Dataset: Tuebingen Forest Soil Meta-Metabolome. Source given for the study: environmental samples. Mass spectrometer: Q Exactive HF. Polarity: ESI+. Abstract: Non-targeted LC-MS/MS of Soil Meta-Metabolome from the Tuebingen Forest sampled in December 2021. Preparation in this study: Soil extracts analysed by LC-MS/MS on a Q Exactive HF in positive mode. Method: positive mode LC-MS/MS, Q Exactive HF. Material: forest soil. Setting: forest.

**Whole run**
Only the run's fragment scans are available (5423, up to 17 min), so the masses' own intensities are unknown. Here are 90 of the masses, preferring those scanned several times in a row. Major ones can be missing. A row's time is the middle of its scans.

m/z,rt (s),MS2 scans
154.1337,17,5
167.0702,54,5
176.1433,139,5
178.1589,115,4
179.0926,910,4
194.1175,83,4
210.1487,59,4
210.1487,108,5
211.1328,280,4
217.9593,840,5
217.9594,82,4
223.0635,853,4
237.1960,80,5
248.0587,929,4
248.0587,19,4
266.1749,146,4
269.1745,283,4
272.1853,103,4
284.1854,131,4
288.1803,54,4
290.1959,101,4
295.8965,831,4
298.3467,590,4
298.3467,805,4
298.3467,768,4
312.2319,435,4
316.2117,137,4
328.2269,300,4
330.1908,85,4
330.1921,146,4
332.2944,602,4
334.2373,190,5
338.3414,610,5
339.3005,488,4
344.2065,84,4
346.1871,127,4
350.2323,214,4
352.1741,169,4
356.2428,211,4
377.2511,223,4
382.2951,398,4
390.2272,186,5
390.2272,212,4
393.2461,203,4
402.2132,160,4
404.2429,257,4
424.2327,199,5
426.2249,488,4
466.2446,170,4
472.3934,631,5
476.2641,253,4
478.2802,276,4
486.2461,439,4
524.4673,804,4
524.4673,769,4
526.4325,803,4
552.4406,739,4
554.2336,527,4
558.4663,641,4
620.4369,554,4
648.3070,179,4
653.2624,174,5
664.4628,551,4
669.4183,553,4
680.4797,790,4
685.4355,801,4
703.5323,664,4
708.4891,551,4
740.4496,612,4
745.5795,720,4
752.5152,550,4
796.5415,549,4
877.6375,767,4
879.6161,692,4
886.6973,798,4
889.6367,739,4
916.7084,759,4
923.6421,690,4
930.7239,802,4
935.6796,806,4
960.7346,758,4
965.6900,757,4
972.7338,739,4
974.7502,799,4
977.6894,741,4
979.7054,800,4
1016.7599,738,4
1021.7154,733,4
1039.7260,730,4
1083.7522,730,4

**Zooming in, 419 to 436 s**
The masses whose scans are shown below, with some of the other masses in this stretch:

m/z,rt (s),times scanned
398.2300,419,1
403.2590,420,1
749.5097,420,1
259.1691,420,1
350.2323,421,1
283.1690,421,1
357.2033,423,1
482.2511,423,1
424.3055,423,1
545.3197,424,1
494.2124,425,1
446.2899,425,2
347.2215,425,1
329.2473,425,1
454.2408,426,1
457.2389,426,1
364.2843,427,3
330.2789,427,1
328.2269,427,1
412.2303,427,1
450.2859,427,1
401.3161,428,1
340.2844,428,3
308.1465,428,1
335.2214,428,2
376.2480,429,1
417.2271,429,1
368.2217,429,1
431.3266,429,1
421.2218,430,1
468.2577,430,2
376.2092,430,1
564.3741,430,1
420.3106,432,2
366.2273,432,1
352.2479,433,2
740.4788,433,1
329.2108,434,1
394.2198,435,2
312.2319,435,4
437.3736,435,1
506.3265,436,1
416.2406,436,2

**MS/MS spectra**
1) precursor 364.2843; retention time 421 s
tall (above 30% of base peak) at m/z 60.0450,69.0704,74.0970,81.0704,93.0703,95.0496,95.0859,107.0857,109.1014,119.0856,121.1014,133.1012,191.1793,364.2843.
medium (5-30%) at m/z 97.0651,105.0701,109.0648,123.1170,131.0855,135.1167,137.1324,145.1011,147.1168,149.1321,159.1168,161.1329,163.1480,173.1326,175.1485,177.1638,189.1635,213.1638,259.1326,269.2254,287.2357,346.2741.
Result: Composition C22H38NO3+; not identified further. Estimated probability 1.00.
Peak assignments:
- 69.0704 C5H9+
- 81.0704 C6H9+
- 93.0703 C7H9+
- 95.0496 C6H7O+
- 95.0859 C7H11+
- 97.0651 C6H9O+
- 105.0701 C8H9+
- 107.0857 C8H11+
- 109.0648 C7H9O+
- 109.1014 C8H13+
- 119.0856 C9H11+
- 137.1324 C10H17+
- 149.1321 C11H17+
- 161.1329 C12H17+
- 163.1480 C12H19+
- 175.1485 C13H19+
- 177.1638 C13H21+
- 189.1635 C14H21+
- 191.1793 C14H23+
- 346.2741 C22H36NO2+ loss of H2O
- 364.2843 C22H38NO3+ (precursor)

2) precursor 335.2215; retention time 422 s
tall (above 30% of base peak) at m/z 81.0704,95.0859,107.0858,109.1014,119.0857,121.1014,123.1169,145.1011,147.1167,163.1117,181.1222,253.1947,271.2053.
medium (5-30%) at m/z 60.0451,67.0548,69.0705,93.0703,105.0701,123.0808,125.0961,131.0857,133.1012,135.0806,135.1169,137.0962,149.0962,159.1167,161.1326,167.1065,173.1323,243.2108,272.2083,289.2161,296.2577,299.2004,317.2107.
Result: Likely formula C20H30O4 ([M+H]+, ion C20H31O4+). Estimated probability 0.95.
Peak assignments:
- 67.0548 C5H7+
- 69.0705 C5H9+
- 81.0704 C6H9+
- 93.0703 C7H9+
- 95.0859 C7H11+
- 105.0701 C8H9+
- 107.0858 C8H11+
- 109.1014 C8H13+
- 119.0857 C9H11+
- 123.0808 C8H11O+
- 125.0961 C8H13O+
- 135.0806 C9H11O+
- 137.0962 C9H13O+
- 149.0962 C10H13O+
- 161.1326 C12H17+
- 163.1117 C11H15O+
- 167.1065 C10H15O2+
- 181.1222 C11H17O2+
- 243.2108 C18H27+ loss of C2H4O4
- 253.1947 C19H25+
- 271.2053 C19H27O+ loss of CH2O2 + H2O
- 289.2161 C19H29O2+ loss of CH2O2
- 299.2004 C20H27O2+ loss of 2 H2O
- 317.2107 C20H29O3+ loss of H2O
Ranked candidates for C20H30O4 [M+H]+:
- 0.13 C=CC1(C)CC(O)C2(CCC3C(C)(C(=O)O)CCCC3(C)C2=O)C1
- 0.06 CC1(C(=O)O)CCCC2(C)C3CCC4CC3(CCC12)CC4C(=O)O
- 0.05 CC(C)C1=CC23CCC4C(C)(C(=O)O)CCCC4(C)C2CC1OO3
- 0.04 CC1C(=O)C23CCC4C(C)(C(=O)O)CCCC4(C)C2(O)CCC1C3
- 0.03 Agathic acid, C=C1CCC2C(C)(C(=O)O)CCCC2(C)C1CCC(C)=CC(=O)O
- 0.69 something else

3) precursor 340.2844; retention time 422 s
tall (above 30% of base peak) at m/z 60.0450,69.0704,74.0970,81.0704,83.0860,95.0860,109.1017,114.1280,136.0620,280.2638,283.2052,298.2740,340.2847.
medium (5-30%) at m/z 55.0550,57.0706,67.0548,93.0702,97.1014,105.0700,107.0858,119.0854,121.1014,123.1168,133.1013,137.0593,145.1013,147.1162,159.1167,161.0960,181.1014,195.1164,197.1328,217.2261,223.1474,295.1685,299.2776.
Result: Composition C20H38NO3+; not identified further. Estimated probability 0.98.
Peak assignments:
- 55.0550 C4H7+
- 57.0706 C4H9+
- 60.0450 C2H6NO+
- 67.0548 C5H7+
- 69.0704 C5H9+
- 74.0970 C4H12N+
- 81.0704 C6H9+
- 83.0860 C6H11+
- 93.0702 C7H9+
- 95.0860 C7H11+
- 97.1014 C7H13+
- 105.0700 C8H9+
- 107.0858 C8H11+
- 109.1017 C8H13+
- 114.1280 C7H16N+
- 119.0854 C9H11+
- 137.0593 C8H9O2+
- 161.0960 C11H13O+
- 280.2638 C18H34NO+ loss of C2H4O2
- 298.2740 C18H36NO2+ loss of C2H2O
- 340.2847 C20H38NO3+ (precursor)

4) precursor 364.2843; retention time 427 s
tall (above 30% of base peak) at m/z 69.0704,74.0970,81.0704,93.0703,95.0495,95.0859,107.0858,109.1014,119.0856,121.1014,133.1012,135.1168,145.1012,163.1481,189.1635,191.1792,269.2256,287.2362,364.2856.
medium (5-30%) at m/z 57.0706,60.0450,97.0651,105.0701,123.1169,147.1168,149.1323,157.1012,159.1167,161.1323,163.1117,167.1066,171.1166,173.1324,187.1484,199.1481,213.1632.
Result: Level 3: related to FA 20:4 amide of alanine, with -C (-12.0000 Da). (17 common, 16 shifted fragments) That gives C22H37NO3 ([M+H]+). The link is tentative.
Peak assignments:
- 69.0704 C5H9+
- 81.0704 C6H9+
- 93.0703 C7H9+
- 95.0859 C7H11+
- 97.0651 C6H9O+
- 105.0701 C8H9+
- 107.0858 C8H11+
- 109.1014 C8H13+
- 119.0856 C9H11+
- 149.1323 C11H17+
- 161.1323 C12H17+
- 163.1117 C11H15O+
- 163.1481 C12H19+
- 187.1484 C14H19+
- 189.1635 C14H21+
- 191.1792 C14H23+
- 199.1481 C15H19+
- 364.2856 C22H38NO3+ (precursor)

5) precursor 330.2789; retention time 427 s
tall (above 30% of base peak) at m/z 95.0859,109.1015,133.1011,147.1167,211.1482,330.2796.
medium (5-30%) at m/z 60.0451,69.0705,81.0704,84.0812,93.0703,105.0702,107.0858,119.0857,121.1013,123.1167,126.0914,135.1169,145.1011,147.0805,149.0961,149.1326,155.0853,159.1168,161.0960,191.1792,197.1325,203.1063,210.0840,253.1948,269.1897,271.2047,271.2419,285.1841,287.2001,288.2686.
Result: Composition C22H36NO+; not identified further. Estimated probability 0.97.
Peak assignments:
- 60.0451 C2H6NO+
- 69.0705 C5H9+
- 81.0704 C6H9+
- 84.0812 C5H10N+
- 93.0703 C7H9+
- 95.0859 C7H11+
- 105.0702 C8H9+
- 107.0858 C8H11+
- 109.1015 C8H13+
- 119.0857 C9H11+
- 126.0914 C7H12NO+
- 147.0805 C10H11O+
- 149.0961 C10H13O+
- 149.1326 C11H17+
- 155.0853 C12H11+
- 161.0960 C11H13O+
- 191.1792 C14H23+
- 253.1948 C19H25+
- 271.2419 C20H31+ loss of C2H5NO
- 288.2686 C20H34N+ loss of C2H2O
- 330.2796 C22H36NO+ (precursor)

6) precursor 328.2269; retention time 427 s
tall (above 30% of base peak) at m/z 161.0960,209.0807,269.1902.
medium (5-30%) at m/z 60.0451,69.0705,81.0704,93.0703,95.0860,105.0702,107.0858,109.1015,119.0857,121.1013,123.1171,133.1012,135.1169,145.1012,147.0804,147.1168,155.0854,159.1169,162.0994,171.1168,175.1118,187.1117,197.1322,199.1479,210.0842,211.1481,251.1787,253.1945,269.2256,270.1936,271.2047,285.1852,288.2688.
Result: Tentative composition C21H30NO2+. Estimated probability 0.70.
Peak assignments:
- 60.0451 C2H6NO+
- 69.0705 C5H9+
- 81.0704 C6H9+
- 93.0703 C7H9+
- 95.0860 C7H11+
- 105.0702 C8H9+
- 107.0858 C8H11+
- 109.1015 C8H13+
- 119.0857 C9H11+
- 147.0804 C10H11O+
- 155.0854 C12H11+
- 161.0960 C11H13O+
- 175.1118 C12H15O+
- 187.1117 C13H15O+
- 197.1322 C15H17+
- 199.1479 C15H19+
- 211.1481 C16H19+
- 253.1945 C19H25+ loss of C2H5NO2
- 269.1902 C19H25O+ loss of C2H5NO
- 285.1852 C19H25O2+ loss of C2H5N

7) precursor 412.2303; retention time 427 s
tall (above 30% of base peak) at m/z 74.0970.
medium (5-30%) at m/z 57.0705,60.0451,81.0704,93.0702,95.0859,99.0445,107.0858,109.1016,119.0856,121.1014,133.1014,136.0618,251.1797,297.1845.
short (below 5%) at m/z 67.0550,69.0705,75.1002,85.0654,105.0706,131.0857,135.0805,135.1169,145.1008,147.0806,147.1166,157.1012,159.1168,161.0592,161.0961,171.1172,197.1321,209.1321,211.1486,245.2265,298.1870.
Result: Low-mass fragments fit 119.0856 C9H11+, 109.1016 C8H13+, 107.0858 C8H11+, 99.0445 C5H7O2+, 95.0859 C7H11+, 93.0702 C7H9+, 81.0704 C6H9+. No formula scored well. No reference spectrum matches.

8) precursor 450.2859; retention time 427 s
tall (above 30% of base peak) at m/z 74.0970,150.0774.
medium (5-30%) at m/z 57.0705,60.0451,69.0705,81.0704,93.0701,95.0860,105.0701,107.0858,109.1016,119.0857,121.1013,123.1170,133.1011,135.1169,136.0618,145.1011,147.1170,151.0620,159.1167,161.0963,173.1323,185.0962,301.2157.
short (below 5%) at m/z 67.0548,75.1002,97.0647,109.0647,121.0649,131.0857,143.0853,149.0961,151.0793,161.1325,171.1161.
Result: Low-mass fragments fit 151.0620 C6H7N4O+, 150.0774 C6H8N5+, 119.0857 C9H11+, 109.1016 C8H13+, 107.0858 C8H11+, 105.0701 C8H9+, 95.0860 C7H11+, 93.0701 C7H9+, 81.0704 C6H9+, 74.0970 C4H12N+. Candidate ion formulas, none certain: C26H36N5O2+ 0.41. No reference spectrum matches.

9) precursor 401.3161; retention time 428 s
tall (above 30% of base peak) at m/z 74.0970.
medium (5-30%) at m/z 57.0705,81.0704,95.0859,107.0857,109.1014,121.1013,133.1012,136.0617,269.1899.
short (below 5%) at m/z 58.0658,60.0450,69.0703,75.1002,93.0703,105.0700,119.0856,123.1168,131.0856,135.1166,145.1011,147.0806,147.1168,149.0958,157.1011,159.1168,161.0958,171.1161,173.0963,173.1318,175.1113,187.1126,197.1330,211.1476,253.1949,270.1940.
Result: Low-mass fragments fit 109.1014 C8H13+, 107.0857 C8H11+, 95.0859 C7H11+, 81.0704 C6H9+, 74.0970 C4H12N+. Candidate ion formulas, none certain: C25H41N2O2+ 0.44. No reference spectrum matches.

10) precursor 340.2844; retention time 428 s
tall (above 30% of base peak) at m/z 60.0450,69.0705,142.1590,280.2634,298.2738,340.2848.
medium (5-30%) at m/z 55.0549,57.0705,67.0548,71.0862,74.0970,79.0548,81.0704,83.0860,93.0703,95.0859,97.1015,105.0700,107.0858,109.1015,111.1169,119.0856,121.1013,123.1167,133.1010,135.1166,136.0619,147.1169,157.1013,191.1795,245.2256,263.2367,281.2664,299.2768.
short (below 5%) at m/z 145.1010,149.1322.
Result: Likely formula C20H37NO3 ([M+H]+, ion C20H38NO3+). Estimated probability 0.79. Class: Fatty Acyls.
Peak assignments:
- 55.0549 C4H7+
- 57.0705 C4H9+
- 60.0450 C2H6NO+
- 67.0548 C5H7+
- 69.0705 C5H9+
- 71.0862 C5H11+
- 74.0970 C4H12N+
- 79.0548 C6H7+
- 81.0704 C6H9+
- 83.0860 C6H11+
- 93.0703 C7H9+
- 95.0859 C7H11+
- 97.1015 C7H13+
- 105.0700 C8H9+
- 107.0858 C8H11+
- 109.1015 C8H13+
- 111.1169 C8H15+
- 119.0856 C9H11+
- 142.1590 C9H20N+
- 149.1322 C11H17+
- 191.1795 C14H23+
- 263.2367 C18H31O+ loss of C2H7NO2
- 280.2634 C18H34NO+ loss of C2H4O2
- 298.2738 C18H36NO2+ loss of C2H2O
- 340.2848 C20H38NO3+ (precursor)

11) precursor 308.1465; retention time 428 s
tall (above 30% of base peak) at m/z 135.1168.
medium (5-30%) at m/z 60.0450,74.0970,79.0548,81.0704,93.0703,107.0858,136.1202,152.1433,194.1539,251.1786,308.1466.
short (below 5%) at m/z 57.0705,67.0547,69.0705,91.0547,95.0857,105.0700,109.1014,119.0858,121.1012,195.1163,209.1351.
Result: Low-mass fragments fit 152.1433 C10H18N+, 107.0858 C8H11+, 93.0703 C7H9+, 81.0704 C6H9+. Candidate ion formulas, none certain: C20H22NS+ 0.25. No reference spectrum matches.

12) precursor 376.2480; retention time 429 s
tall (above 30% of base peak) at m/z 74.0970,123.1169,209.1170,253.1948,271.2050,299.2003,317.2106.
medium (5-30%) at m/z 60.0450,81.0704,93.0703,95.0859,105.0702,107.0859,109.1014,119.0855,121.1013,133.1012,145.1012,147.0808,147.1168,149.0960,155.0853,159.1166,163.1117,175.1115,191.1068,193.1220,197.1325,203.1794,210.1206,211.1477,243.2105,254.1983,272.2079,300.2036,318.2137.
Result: Composition C22H34NO4+; not identified further. Estimated probability 0.99. Class: Prenol lipids.
Peak assignments:
- 60.0450 C2H6NO+
- 74.0970 C4H12N+
- 81.0704 C6H9+
- 93.0703 C7H9+
- 95.0859 C7H11+
- 105.0702 C8H9+
- 107.0859 C8H11+
- 109.1014 C8H13+
- 119.0855 C9H11+
- 147.0808 C10H11O+
- 149.0960 C10H13O+
- 155.0853 C12H11+
- 163.1117 C11H15O+
- 175.1115 C12H15O+
- 191.1068 C12H15O2+
- 193.1220 C12H17O2+
- 197.1325 C15H17+
- 203.1794 C15H23+
- 209.1170 C12H17O3+
- 211.1477 C16H19+
- 243.2105 C18H27+
- 253.1948 C19H25+
- 299.2003 C20H27O2+ loss of C2H7NO2
- 317.2106 C20H29O3+ loss of C2H5NO

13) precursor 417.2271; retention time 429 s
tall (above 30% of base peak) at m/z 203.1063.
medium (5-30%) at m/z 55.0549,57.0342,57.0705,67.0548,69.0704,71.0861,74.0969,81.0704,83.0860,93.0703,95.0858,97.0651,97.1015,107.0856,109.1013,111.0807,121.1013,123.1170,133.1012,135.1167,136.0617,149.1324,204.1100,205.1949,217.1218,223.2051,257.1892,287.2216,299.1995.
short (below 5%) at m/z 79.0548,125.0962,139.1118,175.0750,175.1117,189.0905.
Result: Likely formula C24H32O6 ([M+H]+, ion C24H33O6+). Estimated probability 0.94.
Peak assignments:
- 55.0549 C4H7+
- 57.0342 C3H5O+
- 57.0705 C4H9+
- 67.0548 C5H7+
- 69.0704 C5H9+
- 71.0861 C5H11+
- 79.0548 C6H7+
- 81.0704 C6H9+
- 83.0860 C6H11+
- 93.0703 C7H9+
- 95.0858 C7H11+
- 97.0651 C6H9O+
- 97.1015 C7H13+
- 107.0856 C8H11+
- 109.1013 C8H13+
- 111.0807 C7H11O+
- 125.0962 C8H13O+
- 139.1118 C9H15O+
- 149.1324 C11H17+
- 175.0750 C11H11O2+
- 175.1117 C12H15O+
- 189.0905 C12H13O2+
- 203.1063 C13H15O2+
- 205.1949 C15H25+
- 217.1218 C14H17O2+
- 223.2051 C15H27O+

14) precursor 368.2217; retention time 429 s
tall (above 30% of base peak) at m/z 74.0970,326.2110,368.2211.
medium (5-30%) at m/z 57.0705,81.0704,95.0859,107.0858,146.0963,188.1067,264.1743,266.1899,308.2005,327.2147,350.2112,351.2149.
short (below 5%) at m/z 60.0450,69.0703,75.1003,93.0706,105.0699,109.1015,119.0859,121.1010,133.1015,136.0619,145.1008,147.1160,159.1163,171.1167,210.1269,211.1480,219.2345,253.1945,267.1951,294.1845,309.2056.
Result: Composition C23H30NO3+; not identified further. Estimated probability 1.00.
Peak assignments:
- 57.0705 C4H9+
- 60.0450 C2H6NO+
- 69.0703 C5H9+
- 74.0970 C4H12N+
- 81.0704 C6H9+
- 93.0706 C7H9+
- 95.0859 C7H11+
- 105.0699 C8H9+
- 107.0858 C8H11+
- 109.1015 C8H13+
- 119.0859 C9H11+
- 146.0963 C10H12N+
- 188.1067 C12H14NO+
- 211.1480 C16H19+
- 253.1945 C19H25+
- 264.1743 C19H22N+
- 266.1899 C19H24N+
- 308.2005 C21H26NO+ loss of C2H4O2
- 326.2110 C21H28NO2+ loss of C2H2O
- 350.2112 C23H28NO2+ loss of H2O
- 368.2211 C23H30NO3+ (precursor)

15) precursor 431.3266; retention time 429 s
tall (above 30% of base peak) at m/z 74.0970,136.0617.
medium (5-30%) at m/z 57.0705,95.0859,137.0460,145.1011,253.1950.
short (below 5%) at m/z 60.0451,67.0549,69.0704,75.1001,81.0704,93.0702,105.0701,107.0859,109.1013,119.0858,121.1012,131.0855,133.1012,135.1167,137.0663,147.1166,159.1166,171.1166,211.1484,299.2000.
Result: Low-mass fragments fit 137.0460 C5H5N4O+, 95.0859 C7H11+, 74.0970 C4H12N+. No formula scored well. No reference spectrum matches.

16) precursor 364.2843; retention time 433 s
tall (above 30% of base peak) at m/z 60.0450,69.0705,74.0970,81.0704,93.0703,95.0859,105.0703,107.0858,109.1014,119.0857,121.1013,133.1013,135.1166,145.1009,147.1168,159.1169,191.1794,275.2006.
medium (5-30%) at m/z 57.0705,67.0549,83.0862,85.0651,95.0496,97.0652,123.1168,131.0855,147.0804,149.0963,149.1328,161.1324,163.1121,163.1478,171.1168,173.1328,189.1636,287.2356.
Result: Composition C22H38NO3+; not identified further. Estimated probability 1.00.
Peak assignments:
- 57.0705 C4H9+
- 60.0450 C2H6NO+
- 67.0549 C5H7+
- 69.0705 C5H9+
- 74.0970 C4H12N+
- 81.0704 C6H9+
- 83.0862 C6H11+
- 85.0651 C5H9O+
- 93.0703 C7H9+
- 95.0496 C6H7O+
- 95.0859 C7H11+
- 97.0652 C6H9O+
- 105.0703 C8H9+
- 107.0858 C8H11+
- 109.1014 C8H13+
- 119.0857 C9H11+
- 147.0804 C10H11O+
- 149.0963 C10H13O+
- 149.1328 C11H17+
- 161.1324 C12H17+
- 163.1121 C11H15O+
- 163.1478 C12H19+
- 189.1636 C14H21+
- 191.1794 C14H23+
- 275.2006 C18H27O2+ loss of C4H11NO

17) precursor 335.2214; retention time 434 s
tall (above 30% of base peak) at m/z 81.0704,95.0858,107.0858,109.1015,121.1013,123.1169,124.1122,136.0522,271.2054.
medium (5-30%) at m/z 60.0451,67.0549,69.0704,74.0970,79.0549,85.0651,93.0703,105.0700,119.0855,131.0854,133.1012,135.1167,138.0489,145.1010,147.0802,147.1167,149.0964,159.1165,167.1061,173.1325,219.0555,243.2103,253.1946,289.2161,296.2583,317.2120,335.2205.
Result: Composition C20H31O4+; not identified further. Estimated probability 1.00.
Peak assignments:
- 67.0549 C5H7+
- 69.0704 C5H9+
- 79.0549 C6H7+
- 81.0704 C6H9+
- 85.0651 C5H9O+
- 93.0703 C7H9+
- 95.0858 C7H11+
- 105.0700 C8H9+
- 107.0858 C8H11+
- 109.1015 C8H13+
- 119.0855 C9H11+
- 147.0802 C10H11O+
- 149.0964 C10H13O+
- 167.1061 C10H15O2+
- 243.2103 C18H27+ loss of C2H4O4
- 253.1946 C19H25+
- 271.2054 C19H27O+ loss of CH2O2 + H2O
- 289.2161 C19H29O2+ loss of CH2O2
- 317.2120 C20H29O3+ loss of H2O
- 335.2205 C20H31O4+ (precursor)

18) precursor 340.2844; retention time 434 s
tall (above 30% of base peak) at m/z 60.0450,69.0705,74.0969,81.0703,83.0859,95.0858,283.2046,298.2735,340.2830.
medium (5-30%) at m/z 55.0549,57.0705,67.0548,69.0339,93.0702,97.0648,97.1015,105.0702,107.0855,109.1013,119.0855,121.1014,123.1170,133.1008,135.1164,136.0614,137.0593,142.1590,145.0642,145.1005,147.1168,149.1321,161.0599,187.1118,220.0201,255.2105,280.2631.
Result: Composition C20H38NO3+; not identified further. Estimated probability 1.00.
Peak assignments:
- 55.0549 C4H7+
- 57.0705 C4H9+
- 60.0450 C2H6NO+
- 67.0548 C5H7+
- 69.0339 C4H5O+
- 69.0705 C5H9+
- 74.0969 C4H12N+
- 81.0703 C6H9+
- 83.0859 C6H11+
- 93.0702 C7H9+
- 95.0858 C7H11+
- 97.0648 C6H9O+
- 97.1015 C7H13+
- 105.0702 C8H9+
- 107.0855 C8H11+
- 109.1013 C8H13+
- 119.0855 C9H11+
- 137.0593 C8H9O2+
- 142.1590 C9H20N+
- 145.0642 C10H9O+
- 149.1321 C11H17+
- 187.1118 C13H15O+
- 255.2105 C19H27+
- 280.2631 C18H34NO+ loss of C2H4O2
- 298.2735 C18H36NO2+ loss of C2H2O
- 340.2830 C20H38NO3+ (precursor)

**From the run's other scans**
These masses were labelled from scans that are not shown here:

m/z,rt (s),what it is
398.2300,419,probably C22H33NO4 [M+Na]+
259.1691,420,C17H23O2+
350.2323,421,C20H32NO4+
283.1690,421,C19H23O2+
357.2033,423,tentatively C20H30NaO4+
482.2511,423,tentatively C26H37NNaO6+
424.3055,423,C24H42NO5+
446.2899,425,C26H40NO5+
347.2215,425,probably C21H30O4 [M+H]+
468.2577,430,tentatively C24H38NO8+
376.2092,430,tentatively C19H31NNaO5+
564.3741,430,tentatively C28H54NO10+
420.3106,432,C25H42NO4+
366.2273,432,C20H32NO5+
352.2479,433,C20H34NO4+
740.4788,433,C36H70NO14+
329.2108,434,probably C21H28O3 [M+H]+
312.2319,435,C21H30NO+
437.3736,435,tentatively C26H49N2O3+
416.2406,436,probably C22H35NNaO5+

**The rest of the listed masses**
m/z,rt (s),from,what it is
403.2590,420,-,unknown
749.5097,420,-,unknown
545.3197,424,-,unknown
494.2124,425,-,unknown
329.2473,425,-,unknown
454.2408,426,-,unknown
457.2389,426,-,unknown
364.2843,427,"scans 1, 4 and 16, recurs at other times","probably C22H37NO3 [M+H]+ (perhaps background, or a peak's tail)"
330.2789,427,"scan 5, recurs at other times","C22H36NO+ (perhaps background, or a peak's tail)"
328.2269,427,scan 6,tentatively C21H30NO2+
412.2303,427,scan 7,unknown
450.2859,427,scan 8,unknown
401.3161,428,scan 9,unknown
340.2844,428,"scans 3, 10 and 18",probably C20H37NO3 [M+H]+
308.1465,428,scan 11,unknown
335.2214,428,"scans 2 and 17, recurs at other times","probably C20H30O4 [M+H]+ (perhaps background, or a peak's tail)"
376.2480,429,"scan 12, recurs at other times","C22H34NO4+ (perhaps background, or a peak's tail)"
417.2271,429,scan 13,probably C24H32O6 [M+H]+
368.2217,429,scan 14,C23H30NO3+
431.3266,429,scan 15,unknown
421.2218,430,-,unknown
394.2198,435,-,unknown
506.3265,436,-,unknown